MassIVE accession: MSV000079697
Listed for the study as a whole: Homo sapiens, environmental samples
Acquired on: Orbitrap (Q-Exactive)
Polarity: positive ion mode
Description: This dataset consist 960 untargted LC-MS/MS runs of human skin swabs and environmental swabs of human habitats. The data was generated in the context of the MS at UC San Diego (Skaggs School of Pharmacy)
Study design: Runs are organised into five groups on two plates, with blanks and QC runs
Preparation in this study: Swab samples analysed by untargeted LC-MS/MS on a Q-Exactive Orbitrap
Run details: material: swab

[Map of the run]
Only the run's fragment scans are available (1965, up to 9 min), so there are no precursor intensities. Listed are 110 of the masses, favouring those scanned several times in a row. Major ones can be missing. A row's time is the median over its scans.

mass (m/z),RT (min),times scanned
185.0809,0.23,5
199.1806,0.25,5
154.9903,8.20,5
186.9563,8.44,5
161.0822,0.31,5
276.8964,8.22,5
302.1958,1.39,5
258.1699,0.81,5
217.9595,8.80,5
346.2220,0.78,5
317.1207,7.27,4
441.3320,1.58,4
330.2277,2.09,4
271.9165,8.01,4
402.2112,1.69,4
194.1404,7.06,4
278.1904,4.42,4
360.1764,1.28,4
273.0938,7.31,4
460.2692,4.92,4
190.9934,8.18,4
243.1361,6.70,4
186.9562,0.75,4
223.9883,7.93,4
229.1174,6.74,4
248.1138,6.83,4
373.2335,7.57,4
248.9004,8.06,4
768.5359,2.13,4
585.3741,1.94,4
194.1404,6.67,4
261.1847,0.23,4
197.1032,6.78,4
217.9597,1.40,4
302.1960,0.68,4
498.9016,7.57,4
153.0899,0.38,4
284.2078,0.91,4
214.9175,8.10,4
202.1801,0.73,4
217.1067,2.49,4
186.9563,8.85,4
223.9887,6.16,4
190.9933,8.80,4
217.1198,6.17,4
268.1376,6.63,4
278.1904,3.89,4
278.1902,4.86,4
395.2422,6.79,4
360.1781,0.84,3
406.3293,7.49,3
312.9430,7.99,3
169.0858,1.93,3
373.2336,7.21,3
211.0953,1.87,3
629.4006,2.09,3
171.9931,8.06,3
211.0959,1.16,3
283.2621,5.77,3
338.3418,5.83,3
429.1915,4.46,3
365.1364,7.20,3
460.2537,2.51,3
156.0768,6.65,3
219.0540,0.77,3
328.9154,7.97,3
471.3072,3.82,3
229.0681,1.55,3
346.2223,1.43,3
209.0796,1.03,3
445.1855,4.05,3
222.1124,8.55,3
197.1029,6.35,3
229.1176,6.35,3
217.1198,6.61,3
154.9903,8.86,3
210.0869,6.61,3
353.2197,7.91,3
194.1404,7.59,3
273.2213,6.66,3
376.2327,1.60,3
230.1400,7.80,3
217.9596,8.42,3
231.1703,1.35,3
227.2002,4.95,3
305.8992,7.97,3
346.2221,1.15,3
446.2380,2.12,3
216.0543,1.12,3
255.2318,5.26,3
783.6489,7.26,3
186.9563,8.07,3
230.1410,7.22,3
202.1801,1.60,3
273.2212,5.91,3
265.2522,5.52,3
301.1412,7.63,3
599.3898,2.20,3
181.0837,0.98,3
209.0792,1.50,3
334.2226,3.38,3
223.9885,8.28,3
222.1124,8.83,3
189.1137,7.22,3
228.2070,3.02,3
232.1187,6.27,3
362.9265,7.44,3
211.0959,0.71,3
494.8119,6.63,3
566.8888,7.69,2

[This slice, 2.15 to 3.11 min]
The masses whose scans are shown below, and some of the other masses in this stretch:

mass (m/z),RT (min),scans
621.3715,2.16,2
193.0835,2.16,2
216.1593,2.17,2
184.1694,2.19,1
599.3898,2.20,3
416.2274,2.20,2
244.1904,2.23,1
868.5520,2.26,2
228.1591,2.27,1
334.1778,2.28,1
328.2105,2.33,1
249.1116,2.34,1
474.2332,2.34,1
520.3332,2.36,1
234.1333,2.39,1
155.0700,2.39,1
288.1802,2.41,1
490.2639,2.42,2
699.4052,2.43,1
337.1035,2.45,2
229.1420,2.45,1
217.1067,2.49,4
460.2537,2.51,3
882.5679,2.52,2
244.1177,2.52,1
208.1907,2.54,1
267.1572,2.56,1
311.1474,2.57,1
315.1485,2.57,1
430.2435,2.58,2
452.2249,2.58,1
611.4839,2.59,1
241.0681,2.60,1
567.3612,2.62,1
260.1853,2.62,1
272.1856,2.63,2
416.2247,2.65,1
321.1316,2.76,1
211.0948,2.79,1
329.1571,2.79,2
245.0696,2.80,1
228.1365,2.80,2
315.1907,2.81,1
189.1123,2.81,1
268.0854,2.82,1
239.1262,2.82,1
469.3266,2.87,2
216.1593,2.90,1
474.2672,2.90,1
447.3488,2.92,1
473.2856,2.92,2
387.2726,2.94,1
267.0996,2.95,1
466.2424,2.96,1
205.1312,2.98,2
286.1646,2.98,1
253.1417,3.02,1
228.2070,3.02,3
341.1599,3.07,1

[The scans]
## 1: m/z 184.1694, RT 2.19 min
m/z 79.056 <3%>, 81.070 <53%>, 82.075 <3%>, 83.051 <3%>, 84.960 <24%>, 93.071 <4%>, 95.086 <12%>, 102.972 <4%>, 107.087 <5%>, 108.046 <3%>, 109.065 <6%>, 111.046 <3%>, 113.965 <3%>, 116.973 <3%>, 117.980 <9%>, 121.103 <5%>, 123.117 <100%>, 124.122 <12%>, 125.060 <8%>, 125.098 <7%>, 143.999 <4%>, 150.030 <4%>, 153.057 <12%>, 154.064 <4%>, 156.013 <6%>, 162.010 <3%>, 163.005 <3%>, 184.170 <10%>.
Ion formula C11H22NO+; adduct and structure open. Estimated probability 0.98.

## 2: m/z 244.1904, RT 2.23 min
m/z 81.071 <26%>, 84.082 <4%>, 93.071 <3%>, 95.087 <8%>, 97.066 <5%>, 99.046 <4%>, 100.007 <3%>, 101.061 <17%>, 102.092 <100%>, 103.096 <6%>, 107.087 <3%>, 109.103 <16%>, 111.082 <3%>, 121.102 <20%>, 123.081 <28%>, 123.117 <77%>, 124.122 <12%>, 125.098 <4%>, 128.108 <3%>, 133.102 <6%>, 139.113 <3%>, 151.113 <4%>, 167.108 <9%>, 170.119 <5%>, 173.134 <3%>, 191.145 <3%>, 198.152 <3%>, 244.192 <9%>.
Ion formula C13H26NO3+; adduct and structure open. Estimated probability 0.97.

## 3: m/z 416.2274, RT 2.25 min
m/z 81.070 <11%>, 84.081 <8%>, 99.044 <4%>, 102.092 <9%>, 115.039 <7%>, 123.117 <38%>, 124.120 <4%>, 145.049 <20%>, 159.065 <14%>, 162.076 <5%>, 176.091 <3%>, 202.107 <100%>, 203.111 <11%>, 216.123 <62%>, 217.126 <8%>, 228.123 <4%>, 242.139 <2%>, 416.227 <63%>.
Ion C20H34NO8+, likely [M+H]+ of C20H33NO8; structure open. Estimated probability 0.95.

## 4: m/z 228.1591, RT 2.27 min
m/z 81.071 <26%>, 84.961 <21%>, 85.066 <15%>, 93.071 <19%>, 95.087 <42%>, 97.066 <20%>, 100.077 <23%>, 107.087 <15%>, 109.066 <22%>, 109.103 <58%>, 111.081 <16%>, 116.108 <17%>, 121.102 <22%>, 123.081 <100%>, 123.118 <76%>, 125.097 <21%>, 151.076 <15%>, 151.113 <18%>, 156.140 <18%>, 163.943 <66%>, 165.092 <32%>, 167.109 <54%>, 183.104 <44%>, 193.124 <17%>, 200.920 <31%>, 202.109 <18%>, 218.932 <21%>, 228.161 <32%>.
Ion formula C12H22NO3+; adduct and structure open. Estimated probability 0.94.

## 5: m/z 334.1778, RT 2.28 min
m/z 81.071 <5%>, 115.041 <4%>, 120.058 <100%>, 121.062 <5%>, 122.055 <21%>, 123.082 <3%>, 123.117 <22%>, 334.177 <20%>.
Ion C16H29ClNO4+, likely [M+H]+ of C16H28ClNO4; structure open. Estimated probability 0.75.
Chance of each structure for C16H28ClNO4 [M+H]+: CC1(C)CC(OC(=O)CCCC(=O)O)CC(C)(C)N1CCCl (in silico): 14% | other: 86%

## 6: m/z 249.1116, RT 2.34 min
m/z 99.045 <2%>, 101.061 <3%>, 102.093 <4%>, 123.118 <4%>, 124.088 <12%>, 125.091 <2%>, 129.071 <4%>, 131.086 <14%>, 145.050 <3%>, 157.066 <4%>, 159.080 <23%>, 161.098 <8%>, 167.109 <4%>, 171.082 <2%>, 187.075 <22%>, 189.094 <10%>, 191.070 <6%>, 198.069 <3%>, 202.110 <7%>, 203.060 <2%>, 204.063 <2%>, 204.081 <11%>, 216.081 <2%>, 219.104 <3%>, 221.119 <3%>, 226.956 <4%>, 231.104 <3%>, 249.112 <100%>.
Ion formula C14H17O4+; adduct and structure open. Estimated probability 0.99.

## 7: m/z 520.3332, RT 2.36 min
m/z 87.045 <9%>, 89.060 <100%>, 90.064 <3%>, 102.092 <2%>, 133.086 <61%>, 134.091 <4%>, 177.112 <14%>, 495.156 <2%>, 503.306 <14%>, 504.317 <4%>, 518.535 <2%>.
undecaethylene glycol, C22H46O12, [M+NH4]+, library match (level 2). SMILES OCCOCCOCCOCCOCCOCCOCCOCCOCCOCCOCCO

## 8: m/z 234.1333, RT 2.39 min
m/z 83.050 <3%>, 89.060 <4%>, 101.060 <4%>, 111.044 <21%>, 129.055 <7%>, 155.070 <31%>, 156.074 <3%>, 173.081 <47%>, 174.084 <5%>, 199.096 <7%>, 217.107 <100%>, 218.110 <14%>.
Ion formula C10H20NO5+; adduct and structure open. Estimated probability 1.00.

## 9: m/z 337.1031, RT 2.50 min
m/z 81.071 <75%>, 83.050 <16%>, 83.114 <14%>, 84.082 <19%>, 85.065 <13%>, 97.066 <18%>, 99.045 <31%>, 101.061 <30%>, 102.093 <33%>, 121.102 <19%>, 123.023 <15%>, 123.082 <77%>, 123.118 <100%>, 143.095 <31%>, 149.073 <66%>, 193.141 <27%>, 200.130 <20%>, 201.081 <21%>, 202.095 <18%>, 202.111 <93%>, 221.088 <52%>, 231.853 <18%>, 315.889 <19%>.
Fragments with one fitting formula: 121.102 C9H13+, 97.066 C6H9O+, 85.065 C5H9O+, 84.082 C5H10N+. Commonly read as 84.082 (lysine or pipecolate immonium), though other structures fit.

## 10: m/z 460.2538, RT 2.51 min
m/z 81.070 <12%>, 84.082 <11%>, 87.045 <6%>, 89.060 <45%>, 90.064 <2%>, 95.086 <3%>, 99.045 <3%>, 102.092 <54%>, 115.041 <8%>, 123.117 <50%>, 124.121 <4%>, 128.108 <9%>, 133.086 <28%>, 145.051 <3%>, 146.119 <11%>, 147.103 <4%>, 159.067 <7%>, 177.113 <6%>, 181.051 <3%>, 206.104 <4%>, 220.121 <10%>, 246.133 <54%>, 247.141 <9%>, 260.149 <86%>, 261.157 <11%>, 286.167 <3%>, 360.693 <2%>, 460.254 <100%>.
Ion C22H38NO9+, likely [M+H]+ of C22H37NO9; structure open. A better scan would help confirm this. Estimated probability 0.73.
Chance of each structure for C22H37NO9 [M+H]+: COC(=O)CCC(=O)OCCOC(=O)CCC(=O)OCCN1C(C)(C)CC(O)CC1(C)C (in silico): 13% | other: 87%

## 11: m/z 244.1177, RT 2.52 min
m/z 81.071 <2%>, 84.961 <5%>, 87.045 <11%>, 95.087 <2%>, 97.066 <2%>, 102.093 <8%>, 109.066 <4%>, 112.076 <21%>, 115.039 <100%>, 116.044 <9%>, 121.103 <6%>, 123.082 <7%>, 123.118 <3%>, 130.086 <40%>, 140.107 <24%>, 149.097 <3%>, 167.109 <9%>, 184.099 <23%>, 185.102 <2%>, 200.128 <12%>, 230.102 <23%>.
Ion formula probably C11H18NO5+. Estimated probability 0.82.
Chance of each structure for C11H17NO5 [M+H]+: COC(=O)CCC(=O)N1C(=O)OCC1C(C)C: 16% | other: 84%

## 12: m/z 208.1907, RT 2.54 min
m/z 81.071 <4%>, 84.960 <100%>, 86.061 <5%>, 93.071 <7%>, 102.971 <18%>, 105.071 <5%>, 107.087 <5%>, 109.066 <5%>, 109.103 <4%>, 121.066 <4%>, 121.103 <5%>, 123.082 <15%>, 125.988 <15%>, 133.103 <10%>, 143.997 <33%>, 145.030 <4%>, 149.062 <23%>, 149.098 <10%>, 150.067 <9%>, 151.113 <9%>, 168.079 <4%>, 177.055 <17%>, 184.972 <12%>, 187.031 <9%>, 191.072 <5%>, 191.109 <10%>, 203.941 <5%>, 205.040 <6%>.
Ion formula probably C10H26NO3+. This spectrum alone may not be enough to confirm it. Much of the strong signal is not assigned to this ion.

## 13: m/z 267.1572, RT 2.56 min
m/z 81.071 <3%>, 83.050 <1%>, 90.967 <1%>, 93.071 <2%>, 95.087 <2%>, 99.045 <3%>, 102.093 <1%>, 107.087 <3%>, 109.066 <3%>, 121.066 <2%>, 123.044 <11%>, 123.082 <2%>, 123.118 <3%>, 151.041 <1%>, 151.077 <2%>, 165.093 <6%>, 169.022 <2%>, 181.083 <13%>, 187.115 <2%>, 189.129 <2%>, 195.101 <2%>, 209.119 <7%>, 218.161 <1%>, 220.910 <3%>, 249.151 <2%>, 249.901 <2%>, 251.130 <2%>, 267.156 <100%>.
Tentatively Brassylic acid, O=C(O)CCCCCCCCCCCC(=O)O or a related isomer (C13H24O4, [M+Na]+). A better scan would help confirm this. Estimated probability 0.51.

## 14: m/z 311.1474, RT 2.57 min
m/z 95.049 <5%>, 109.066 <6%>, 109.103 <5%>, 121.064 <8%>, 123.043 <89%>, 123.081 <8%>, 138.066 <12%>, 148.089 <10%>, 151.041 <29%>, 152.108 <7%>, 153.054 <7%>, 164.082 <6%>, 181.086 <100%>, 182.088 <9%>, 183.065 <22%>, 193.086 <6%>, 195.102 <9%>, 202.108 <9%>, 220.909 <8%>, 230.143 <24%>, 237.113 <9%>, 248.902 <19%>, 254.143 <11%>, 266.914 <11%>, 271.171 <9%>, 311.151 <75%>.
Fragments with one fitting formula: 152.108 C9H14NO+, 138.066 C6H8N3O+, 123.081 C8H11O+.

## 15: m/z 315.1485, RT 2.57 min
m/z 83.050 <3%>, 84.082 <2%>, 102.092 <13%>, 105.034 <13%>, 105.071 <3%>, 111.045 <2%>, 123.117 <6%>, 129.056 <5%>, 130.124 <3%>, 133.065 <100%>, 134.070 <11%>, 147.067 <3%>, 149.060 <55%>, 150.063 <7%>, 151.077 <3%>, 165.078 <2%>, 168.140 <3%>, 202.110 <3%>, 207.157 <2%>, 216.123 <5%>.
Tentative formulas, best first: C13H23N4O3S+ 0.38. Fragments with one fitting formula: 102.092 C5H12NO+.

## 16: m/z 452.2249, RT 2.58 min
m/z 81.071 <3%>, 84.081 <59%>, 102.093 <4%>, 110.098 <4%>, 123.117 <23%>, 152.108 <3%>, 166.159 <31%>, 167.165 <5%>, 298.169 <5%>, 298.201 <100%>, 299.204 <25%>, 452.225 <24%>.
Tentatively COC(=O)CCC(=O)OCCN1C(C)(C)CC(OC(=O)CCC(=O)OC)CC1(C)C (C21H35NO8, [M+Na]+). Estimated probability 0.52.
Chance of each structure for C21H35NO8 [M+Na]+: COC(=O)CCC(=O)OCCN1C(C)(C)CC(OC(=O)CCC(=O)OC)CC1(C)C: 52% | other: 48%

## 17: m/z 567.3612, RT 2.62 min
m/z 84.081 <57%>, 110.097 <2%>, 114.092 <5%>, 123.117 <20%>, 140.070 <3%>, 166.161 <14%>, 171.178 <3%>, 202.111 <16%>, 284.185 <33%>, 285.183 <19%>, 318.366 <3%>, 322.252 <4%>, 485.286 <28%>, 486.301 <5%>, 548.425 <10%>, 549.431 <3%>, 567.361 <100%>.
The ion at 284.185 would be the monomer if this is a proton-bound dimer. Tentative formulas, best first: C28H52N2NaO8+ 0.20. Fragments with one fitting formula: 114.092 C6H12NO+, 84.081 C5H10N+. Commonly read as 84.081 (lysine or pipecolate immonium), though other structures fit.

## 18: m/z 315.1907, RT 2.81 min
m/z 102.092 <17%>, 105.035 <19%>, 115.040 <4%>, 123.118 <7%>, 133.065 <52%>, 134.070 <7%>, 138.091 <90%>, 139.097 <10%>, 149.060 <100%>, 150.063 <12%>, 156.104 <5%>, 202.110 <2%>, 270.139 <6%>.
Ion formula probably C15H27N2O5+. Estimated probability 0.59.

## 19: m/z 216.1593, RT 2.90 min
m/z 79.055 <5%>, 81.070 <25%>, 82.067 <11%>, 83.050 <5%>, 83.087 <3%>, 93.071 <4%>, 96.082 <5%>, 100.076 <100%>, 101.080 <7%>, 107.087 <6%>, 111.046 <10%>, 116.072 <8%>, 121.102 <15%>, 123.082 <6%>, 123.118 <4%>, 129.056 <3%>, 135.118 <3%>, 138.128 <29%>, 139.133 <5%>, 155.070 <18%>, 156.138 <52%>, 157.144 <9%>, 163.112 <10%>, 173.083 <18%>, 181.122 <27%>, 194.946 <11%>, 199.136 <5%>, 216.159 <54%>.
Ion C11H22NO3+, likely [M+H]+ of C11H21NO3; structure open. A better scan would help confirm this. Estimated probability 0.75.
Chance of each structure for C11H21NO3 [M+H]+: CN(C)C(=O)CCCCCCCC(=O)O (in silico): 17% | other: 83%

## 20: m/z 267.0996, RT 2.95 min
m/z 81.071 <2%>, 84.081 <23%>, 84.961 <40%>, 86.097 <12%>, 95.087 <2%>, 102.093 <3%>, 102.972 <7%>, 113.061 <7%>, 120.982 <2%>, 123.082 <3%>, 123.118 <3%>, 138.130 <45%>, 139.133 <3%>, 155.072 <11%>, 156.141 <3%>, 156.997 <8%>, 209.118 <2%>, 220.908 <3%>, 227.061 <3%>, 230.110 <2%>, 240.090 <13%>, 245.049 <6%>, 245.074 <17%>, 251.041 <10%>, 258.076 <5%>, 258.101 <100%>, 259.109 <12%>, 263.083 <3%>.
Precursor loses HCN to 240.090. Fragments with one fitting formula: 86.097 C5H12N+, 84.081 C5H10N+. Commonly read as 84.081 (lysine or pipecolate immonium), though other structures fit.

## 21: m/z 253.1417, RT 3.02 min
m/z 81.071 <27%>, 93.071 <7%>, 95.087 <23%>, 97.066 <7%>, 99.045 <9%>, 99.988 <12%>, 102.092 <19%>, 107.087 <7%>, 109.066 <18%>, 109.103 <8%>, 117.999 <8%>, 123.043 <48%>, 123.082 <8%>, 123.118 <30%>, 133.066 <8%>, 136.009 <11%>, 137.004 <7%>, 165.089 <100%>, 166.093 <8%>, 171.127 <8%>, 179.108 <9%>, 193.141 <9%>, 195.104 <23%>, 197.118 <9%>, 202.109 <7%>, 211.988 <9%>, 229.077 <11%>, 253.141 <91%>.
Ion formula probably C12H22NaO4+. This spectrum alone may not be enough to confirm it.

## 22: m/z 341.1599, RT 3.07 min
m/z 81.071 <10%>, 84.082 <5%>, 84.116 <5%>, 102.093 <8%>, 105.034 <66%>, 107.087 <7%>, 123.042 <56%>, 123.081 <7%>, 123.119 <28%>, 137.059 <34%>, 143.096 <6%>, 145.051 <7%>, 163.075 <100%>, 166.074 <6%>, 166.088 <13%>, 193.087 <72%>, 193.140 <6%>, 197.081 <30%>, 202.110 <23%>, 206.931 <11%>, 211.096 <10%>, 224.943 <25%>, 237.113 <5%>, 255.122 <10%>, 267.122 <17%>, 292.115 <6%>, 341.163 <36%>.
Ion formula probably C17H25O7+. Another ion of the same compound would help confirm this. Estimated probability 0.51.

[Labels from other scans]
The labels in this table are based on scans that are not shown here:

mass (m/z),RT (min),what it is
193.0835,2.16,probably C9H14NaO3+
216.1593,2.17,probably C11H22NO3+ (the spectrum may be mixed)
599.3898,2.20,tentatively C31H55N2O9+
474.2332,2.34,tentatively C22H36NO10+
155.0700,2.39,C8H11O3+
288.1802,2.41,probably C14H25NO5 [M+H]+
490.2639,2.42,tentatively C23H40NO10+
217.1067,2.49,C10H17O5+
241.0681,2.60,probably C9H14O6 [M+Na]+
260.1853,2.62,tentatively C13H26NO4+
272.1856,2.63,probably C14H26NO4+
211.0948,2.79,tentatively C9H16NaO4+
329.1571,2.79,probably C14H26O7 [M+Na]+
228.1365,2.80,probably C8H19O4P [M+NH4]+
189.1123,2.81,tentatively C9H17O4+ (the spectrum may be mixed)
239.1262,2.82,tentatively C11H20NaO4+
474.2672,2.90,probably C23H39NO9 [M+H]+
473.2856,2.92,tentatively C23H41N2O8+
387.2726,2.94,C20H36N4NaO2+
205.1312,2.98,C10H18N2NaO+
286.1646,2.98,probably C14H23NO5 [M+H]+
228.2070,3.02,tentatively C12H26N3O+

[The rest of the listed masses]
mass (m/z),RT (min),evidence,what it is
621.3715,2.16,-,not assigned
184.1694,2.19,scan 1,C11H22NO+
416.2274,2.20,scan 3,probably C20H33NO8 [M+H]+
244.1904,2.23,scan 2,C13H26NO3+
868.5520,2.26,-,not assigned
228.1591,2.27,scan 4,C12H22NO3+
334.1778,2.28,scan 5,probably C16H28ClNO4 [M+H]+
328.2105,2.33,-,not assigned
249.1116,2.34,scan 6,C14H17O4+
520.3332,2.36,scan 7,"putatively undecaethylene glycol, C22H46O12 [M+NH4]+, usually a lab contaminant"
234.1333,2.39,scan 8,C10H20NO5+
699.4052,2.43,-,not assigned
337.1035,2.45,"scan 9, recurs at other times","not assigned (perhaps background, or a peak's tail)"
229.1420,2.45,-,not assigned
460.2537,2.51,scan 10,probably C22H37NO9 [M+H]+
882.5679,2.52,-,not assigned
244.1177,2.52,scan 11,tentatively C11H18NO5+
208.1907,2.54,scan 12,tentatively C10H26NO3+ (the spectrum may be mixed)
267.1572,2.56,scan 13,"tentatively Brassylic acid or an isomer, C13H24O4 [M+Na]+, usually a lab contaminant"
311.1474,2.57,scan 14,not assigned
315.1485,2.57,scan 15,not assigned
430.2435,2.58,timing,"probably [M+H]+ of the molecule that gives 452.2249 (C21H35NO8), usually a lab contaminant"
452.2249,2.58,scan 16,"tentatively COC(=O)CCC(=O)OCCN1C(C)(C)CC(OC(=O)CCC(=O)OC)CC1(C)C, C21H35NO8 [M+Na]+, usually a lab contaminant"
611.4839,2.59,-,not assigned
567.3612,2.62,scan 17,not assigned
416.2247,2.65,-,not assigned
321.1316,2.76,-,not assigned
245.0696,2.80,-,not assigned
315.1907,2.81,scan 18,tentatively C15H27N2O5+
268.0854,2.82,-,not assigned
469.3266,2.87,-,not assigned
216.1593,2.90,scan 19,probably C11H21NO3 [M+H]+
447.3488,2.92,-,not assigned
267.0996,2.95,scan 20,not assigned
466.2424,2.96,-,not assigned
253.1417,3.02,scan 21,tentatively C12H22NaO4+
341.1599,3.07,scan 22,tentatively C17H25O7+

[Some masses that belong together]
- At 2.58 min, 2 masses probably come from one molecule, tentatively COC(=O)CCC(=O)OCCN1C(C)(C)CC(OC(=O)CCC(=O)OC)CC1(C)C (C21H35NO8), usually a lab contaminant: 452.2249 [M+Na]+ and 430.2435 [M+H]+.